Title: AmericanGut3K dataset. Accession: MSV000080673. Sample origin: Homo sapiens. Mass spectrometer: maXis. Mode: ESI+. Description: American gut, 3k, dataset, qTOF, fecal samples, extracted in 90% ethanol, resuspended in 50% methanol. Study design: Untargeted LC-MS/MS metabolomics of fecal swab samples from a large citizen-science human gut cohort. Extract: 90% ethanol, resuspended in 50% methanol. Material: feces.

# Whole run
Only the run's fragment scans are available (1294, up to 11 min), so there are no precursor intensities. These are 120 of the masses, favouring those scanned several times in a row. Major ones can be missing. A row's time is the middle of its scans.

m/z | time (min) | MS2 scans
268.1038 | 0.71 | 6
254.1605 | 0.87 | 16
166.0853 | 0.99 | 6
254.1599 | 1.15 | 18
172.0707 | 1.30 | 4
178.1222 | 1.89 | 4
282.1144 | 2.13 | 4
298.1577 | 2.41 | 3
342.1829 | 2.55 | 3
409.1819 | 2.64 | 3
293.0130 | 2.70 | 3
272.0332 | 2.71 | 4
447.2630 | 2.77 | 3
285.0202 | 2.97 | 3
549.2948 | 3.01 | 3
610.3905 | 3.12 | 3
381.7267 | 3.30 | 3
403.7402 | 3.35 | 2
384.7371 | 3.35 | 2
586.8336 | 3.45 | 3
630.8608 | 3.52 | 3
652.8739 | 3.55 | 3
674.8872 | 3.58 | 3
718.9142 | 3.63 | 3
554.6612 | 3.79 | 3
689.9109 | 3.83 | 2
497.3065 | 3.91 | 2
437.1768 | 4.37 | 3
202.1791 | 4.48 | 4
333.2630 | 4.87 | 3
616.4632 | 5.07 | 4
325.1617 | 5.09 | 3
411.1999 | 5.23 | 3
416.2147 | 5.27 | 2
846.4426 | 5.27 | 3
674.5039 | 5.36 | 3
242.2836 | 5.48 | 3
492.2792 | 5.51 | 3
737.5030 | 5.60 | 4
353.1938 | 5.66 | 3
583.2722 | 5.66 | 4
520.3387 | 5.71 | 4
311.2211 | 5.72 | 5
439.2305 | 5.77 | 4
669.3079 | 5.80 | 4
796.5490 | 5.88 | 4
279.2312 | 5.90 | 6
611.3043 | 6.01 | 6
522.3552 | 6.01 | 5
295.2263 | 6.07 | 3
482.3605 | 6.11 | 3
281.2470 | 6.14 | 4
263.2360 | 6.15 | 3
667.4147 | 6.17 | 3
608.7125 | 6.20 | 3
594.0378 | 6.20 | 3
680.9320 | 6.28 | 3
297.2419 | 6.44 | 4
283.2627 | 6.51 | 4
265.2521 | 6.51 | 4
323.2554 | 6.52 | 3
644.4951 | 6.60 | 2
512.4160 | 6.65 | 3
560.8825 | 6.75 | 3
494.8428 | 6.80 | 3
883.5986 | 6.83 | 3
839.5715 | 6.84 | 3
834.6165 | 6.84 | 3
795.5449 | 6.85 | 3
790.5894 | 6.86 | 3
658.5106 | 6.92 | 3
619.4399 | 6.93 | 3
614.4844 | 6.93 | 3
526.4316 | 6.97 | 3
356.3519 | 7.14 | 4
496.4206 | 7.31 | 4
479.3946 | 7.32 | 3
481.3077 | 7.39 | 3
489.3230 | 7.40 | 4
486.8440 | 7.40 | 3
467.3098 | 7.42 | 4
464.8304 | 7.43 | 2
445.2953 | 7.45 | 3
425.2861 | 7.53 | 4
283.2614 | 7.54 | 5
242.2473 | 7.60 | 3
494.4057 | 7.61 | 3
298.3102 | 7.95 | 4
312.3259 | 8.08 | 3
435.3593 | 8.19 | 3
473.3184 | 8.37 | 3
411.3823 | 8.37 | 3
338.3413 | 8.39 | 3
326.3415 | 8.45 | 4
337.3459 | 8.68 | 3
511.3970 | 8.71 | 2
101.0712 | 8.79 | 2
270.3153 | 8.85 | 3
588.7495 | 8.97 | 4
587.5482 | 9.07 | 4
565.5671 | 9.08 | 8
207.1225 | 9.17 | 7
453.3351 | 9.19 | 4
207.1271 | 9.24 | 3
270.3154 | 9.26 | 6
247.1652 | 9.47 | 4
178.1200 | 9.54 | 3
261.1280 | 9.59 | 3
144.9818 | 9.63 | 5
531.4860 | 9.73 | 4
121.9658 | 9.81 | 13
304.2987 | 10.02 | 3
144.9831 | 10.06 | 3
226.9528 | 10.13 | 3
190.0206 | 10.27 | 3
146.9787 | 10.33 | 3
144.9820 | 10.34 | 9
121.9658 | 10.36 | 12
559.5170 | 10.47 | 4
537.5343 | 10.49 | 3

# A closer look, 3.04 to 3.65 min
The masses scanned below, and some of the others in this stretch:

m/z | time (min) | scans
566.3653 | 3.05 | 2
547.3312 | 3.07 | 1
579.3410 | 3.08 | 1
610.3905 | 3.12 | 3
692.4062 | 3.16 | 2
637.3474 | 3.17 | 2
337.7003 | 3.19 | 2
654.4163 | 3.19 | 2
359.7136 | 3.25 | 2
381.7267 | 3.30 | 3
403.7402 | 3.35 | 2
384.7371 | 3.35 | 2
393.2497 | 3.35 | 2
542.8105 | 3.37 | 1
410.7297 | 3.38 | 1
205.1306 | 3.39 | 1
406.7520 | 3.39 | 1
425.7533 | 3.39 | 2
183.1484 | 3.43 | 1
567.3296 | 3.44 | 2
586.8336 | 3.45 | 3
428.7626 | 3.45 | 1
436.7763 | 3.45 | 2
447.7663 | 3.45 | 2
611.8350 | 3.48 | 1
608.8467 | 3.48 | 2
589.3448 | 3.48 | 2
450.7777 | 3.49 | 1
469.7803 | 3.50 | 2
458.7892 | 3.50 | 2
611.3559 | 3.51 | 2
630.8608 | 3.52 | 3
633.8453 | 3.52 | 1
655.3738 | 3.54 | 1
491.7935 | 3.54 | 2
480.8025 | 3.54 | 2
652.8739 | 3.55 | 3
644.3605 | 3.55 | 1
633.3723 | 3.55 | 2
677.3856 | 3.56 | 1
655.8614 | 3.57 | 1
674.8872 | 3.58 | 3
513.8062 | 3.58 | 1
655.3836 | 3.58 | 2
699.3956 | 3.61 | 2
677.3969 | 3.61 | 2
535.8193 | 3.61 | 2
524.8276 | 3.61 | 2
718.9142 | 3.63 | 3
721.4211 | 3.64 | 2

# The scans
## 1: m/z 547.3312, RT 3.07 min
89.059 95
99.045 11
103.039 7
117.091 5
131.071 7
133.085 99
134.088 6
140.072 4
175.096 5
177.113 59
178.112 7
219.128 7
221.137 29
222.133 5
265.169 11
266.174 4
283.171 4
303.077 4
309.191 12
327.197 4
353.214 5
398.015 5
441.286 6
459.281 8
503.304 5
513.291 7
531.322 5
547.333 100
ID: The ion is C24H51O13+. Confidence 0.99. Likely class: Organooxygen compounds.

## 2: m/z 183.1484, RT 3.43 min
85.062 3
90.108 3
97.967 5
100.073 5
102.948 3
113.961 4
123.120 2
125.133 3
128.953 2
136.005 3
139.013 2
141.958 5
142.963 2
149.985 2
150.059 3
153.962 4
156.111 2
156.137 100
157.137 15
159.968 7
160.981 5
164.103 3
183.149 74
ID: Precursor loses HCN to 156.137. The ion is C10H19N2O+. This scan alone may not settle the call. Much of the strong signal is not assigned to this ion.

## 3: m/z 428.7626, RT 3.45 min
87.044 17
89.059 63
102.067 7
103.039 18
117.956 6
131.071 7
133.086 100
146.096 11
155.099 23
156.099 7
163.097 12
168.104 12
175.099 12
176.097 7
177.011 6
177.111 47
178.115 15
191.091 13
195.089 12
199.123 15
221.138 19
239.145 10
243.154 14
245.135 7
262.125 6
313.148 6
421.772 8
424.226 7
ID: Low-mass fragments fit 146.096 C10H12N+, 133.086 C6H13O3+, 103.039 C4H7O3+, 89.059 C4H9O2+, 87.044 C4H7O2+. Possible markers: 133.086 (polyethylene glycol unit), 89.059 (polyethylene glycol unit). Formula: undetermined. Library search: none.

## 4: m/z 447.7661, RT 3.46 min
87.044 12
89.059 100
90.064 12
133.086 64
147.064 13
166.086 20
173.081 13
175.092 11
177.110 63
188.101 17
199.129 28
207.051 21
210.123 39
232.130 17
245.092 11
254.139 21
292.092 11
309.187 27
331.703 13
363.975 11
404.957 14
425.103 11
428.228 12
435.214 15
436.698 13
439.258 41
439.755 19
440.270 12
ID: Low-mass fragments fit 133.086 C6H13O3+, 89.059 C4H9O2+, 87.044 C4H7O2+. Possible markers: 133.086 (polyethylene glycol unit), 89.059 (polyethylene glycol unit). Formula: undetermined. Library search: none.

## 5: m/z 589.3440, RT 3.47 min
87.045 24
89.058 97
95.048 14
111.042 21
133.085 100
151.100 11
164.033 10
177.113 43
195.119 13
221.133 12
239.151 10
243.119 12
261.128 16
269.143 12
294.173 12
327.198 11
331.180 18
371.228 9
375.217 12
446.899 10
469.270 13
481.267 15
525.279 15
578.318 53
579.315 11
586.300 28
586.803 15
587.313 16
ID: Ion formula probably C26H53O14+. This scan alone may not settle the call.

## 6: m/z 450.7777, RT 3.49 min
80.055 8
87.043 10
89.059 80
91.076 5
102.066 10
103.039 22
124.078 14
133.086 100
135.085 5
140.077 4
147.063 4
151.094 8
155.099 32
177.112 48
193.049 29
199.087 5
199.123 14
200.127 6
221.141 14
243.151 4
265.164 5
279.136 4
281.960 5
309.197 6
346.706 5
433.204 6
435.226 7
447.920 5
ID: Low-mass fragments fit 133.086 C6H13O3+, 103.039 C4H7O3+, 89.059 C4H9O2+, 87.043 C4H7O2+. Possible markers: 133.086 (polyethylene glycol unit), 89.059 (polyethylene glycol unit). Formula: undetermined. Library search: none.

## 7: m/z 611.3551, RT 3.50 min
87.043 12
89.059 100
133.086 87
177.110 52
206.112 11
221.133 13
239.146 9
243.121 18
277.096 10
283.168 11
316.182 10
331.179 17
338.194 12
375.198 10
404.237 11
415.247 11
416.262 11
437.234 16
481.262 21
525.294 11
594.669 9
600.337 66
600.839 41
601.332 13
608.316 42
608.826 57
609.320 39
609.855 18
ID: Ion formula probably C34H52NaO8+. This scan alone may not settle the call.

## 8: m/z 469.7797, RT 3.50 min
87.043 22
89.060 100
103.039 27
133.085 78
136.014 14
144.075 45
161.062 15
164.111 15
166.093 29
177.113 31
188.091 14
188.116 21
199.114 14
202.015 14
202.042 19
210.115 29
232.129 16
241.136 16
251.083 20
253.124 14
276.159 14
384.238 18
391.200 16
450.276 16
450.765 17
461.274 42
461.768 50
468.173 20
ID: Low-mass fragments fit 103.039 C4H7O3+, 89.060 C4H9O2+, 87.043 C4H7O2+. Possible markers: 89.060 (polyethylene glycol unit). Formula: undetermined. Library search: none.

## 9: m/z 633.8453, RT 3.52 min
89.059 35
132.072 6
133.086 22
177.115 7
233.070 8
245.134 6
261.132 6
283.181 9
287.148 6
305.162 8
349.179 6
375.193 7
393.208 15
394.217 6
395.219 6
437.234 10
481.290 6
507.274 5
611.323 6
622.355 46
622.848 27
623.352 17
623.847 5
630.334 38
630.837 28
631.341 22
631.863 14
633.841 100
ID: Low-mass fragments fit 133.086 C6H13O3+, 89.059 C4H9O2+. Possible markers: 133.086 (polyethylene glycol unit), 89.059 (polyethylene glycol unit). Formula: undetermined. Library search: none.

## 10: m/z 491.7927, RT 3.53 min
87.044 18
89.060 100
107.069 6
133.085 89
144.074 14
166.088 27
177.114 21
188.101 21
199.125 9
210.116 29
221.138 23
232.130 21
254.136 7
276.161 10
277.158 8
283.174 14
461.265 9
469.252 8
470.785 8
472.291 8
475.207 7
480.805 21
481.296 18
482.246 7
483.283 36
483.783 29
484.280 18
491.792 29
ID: Low-mass fragments fit 107.069 C4H11O3+, 89.060 C4H9O2+, 87.044 C4H7O2+. Possible markers: 89.060 (polyethylene glycol unit). Formula: undetermined. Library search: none.

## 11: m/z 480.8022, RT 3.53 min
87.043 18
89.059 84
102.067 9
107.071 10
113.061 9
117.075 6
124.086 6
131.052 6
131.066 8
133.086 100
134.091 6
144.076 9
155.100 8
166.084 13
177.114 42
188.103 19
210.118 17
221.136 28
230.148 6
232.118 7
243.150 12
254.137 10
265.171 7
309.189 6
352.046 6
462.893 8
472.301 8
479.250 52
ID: Low-mass fragments fit 133.086 C6H13O3+, 107.071 C4H11O3+, 89.059 C4H9O2+, 87.043 C4H7O2+. Possible markers: 133.086 (polyethylene glycol unit), 89.059 (polyethylene glycol unit). Formula: undetermined. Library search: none.

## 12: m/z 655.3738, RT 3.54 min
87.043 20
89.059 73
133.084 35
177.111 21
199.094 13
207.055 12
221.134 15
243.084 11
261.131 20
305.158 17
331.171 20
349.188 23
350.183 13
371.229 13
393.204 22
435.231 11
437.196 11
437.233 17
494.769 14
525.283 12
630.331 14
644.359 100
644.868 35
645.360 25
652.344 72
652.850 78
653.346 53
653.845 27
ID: Low-mass fragments fit 89.059 C4H9O2+, 87.043 C4H7O2+. Possible markers: 89.059 (polyethylene glycol unit). Formula: undetermined. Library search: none.

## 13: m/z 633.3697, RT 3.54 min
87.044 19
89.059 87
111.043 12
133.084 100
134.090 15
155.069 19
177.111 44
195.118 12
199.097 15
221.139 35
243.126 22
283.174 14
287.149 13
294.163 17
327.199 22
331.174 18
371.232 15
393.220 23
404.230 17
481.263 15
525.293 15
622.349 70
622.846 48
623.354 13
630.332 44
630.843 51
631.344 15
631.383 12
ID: Ion formula probably C28H57O15+. This scan alone may not settle the call.

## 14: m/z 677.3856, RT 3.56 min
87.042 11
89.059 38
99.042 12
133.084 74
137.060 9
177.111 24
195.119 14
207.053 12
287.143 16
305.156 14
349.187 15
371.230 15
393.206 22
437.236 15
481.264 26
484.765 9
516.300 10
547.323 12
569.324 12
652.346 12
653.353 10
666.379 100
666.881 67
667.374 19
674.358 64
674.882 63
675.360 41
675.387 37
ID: Low-mass fragments fit 89.059 C4H9O2+. Possible markers: 89.059 (polyethylene glycol unit). Formula: undetermined. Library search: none.

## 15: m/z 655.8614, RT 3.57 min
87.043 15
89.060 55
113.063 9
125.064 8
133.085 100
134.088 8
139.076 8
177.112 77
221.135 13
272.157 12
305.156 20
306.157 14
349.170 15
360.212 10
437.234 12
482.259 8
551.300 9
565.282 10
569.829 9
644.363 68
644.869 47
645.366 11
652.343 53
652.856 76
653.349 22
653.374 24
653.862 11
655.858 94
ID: Low-mass fragments fit 89.060 C4H9O2+, 87.043 C4H7O2+. Possible markers: 89.060 (polyethylene glycol unit). Formula: undetermined. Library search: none.

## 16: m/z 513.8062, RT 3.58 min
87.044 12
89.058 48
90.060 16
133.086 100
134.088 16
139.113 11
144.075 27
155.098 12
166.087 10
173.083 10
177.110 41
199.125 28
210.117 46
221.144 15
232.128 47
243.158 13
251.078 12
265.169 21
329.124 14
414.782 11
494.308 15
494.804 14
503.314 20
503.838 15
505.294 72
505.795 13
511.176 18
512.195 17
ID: Low-mass fragments fit 133.086 C6H13O3+, 87.044 C4H7O2+. Possible markers: 133.086 (polyethylene glycol unit). Formula: undetermined. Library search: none.

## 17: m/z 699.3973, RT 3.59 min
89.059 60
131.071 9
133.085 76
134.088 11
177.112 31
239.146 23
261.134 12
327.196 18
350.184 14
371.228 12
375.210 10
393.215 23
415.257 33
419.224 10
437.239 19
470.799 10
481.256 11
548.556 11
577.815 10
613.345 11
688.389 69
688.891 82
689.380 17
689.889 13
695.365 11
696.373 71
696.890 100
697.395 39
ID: Low-mass fragments fit 131.071 C6H11O3+, 89.059 C4H9O2+. Possible markers: 89.059 (polyethylene glycol unit). Formula: undetermined. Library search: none.

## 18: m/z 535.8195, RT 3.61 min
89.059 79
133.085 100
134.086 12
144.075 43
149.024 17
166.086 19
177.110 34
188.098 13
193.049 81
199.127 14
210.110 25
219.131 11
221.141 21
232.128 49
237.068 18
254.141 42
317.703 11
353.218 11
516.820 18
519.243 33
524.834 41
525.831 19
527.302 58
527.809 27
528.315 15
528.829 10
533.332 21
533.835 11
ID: Low-mass fragments fit 144.075 C5H10N3O2+, 89.059 C4H9O2+. Possible markers: 89.059 (polyethylene glycol unit). Formula: undetermined. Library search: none.

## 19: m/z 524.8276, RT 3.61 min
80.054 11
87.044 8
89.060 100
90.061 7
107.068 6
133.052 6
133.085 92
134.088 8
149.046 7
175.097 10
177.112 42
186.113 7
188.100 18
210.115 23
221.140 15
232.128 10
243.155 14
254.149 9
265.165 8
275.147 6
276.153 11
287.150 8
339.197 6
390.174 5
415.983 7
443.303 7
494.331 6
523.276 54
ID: Low-mass fragments fit 89.060 C4H9O2+, 87.044 C4H7O2+. Possible markers: 89.060 (polyethylene glycol unit). Formula: undetermined. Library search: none.

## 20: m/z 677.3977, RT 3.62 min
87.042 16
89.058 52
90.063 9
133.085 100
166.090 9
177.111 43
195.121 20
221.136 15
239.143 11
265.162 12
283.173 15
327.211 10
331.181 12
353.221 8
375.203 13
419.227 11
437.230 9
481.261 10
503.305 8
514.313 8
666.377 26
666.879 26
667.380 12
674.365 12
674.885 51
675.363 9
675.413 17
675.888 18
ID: Ion formula probably C30H61O16+. This scan alone may not settle the call.

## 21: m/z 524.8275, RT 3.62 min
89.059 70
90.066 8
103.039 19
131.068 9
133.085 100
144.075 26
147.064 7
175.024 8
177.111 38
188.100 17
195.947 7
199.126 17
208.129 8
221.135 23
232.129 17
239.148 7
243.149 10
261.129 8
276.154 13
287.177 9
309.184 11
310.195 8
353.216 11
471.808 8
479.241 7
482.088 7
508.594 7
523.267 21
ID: Low-mass fragments fit 103.039 C4H7O3+, 89.059 C4H9O2+. Possible markers: 89.059 (polyethylene glycol unit). Formula: undetermined. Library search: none.

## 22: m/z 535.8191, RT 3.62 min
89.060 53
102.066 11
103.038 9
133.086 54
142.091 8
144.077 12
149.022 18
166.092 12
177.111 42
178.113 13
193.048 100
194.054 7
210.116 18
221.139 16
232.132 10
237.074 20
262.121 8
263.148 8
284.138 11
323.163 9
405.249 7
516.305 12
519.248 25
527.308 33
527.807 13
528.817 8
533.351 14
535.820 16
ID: Low-mass fragments fit 103.038 C4H7O3+, 89.060 C4H9O2+. Possible markers: 89.060 (polyethylene glycol unit). Formula: undetermined. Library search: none.

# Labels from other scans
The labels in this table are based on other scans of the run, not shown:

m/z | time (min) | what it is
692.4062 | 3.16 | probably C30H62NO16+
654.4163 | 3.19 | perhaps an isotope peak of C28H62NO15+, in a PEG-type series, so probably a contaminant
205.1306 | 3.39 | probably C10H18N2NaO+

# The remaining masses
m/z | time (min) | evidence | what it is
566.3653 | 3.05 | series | probably an ethoxylated polymer, one of a series with steps of C2H4O
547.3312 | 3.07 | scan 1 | C24H51O13+
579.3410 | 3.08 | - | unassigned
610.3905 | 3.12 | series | probably an ethoxylated polymer, one of a series with steps of C2H4O
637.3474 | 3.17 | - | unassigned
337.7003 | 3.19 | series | probably an ethoxylated polymer, one of a series with steps of C2H4O
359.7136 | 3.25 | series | probably an ethoxylated polymer, one of a series with steps of C2H4O
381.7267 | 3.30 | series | probably an ethoxylated polymer, one of a series with steps of C2H4O
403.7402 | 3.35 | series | probably an ethoxylated polymer, one of a series with steps of C2H4O
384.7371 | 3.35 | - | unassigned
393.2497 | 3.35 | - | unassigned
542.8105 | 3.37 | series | probably an ethoxylated polymer, one of a series with steps of C2H4O
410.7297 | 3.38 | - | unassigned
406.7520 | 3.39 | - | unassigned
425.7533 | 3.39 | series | probably an ethoxylated polymer, one of a series with steps of C2H4O
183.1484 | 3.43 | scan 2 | probably C10H19N2O+ (the spectrum may be mixed)
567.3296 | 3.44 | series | probably an ethoxylated polymer, one of a series with steps of C2H4O
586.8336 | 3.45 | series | probably an ethoxylated polymer, one of a series with steps of C2H4O
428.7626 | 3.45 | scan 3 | unassigned
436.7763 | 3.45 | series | probably an ethoxylated polymer, one of a series with steps of C2H4O
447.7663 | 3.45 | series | probably an ethoxylated polymer, one of a series with steps of C2H4O
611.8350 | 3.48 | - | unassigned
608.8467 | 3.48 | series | probably an ethoxylated polymer, one of a series with steps of C2H4O
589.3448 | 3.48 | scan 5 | tentatively C26H53O14+, in a PEG-type series, so probably a contaminant
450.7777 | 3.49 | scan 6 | unassigned
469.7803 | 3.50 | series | probably an ethoxylated polymer, one of a series with steps of C2H4O
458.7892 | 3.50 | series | probably an ethoxylated polymer, one of a series with steps of C2H4O
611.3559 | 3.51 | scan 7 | tentatively C34H52NaO8+, in a PEG-type series, so probably a contaminant
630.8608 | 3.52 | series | probably an ethoxylated polymer, one of a series with steps of C2H4O
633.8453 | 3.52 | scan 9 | unassigned
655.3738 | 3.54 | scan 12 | unassigned
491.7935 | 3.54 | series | probably an ethoxylated polymer, one of a series with steps of C2H4O
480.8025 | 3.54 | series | probably an ethoxylated polymer, one of a series with steps of C2H4O
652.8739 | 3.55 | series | probably an ethoxylated polymer, one of a series with steps of C2H4O
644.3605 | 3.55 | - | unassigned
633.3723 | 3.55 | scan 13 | tentatively C28H57O15+, in a PEG-type series, so probably a contaminant
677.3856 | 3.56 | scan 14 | unassigned
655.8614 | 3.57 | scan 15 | unassigned
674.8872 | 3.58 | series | probably an ethoxylated polymer, one of a series with steps of C2H4O
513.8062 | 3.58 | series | probably an ethoxylated polymer, one of a series with steps of C2H4O
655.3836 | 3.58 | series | probably an ethoxylated polymer, one of a series with steps of C2H4O
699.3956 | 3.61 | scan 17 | unassigned
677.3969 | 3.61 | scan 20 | tentatively C30H61O16+, in a PEG-type series, so probably a contaminant
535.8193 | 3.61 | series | probably an ethoxylated polymer, one of a series with steps of C2H4O
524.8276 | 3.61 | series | probably an ethoxylated polymer, one of a series with steps of C2H4O
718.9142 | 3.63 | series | probably an ethoxylated polymer, one of a series with steps of C2H4O
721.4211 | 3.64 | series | probably an ethoxylated polymer, one of a series with steps of C2H4O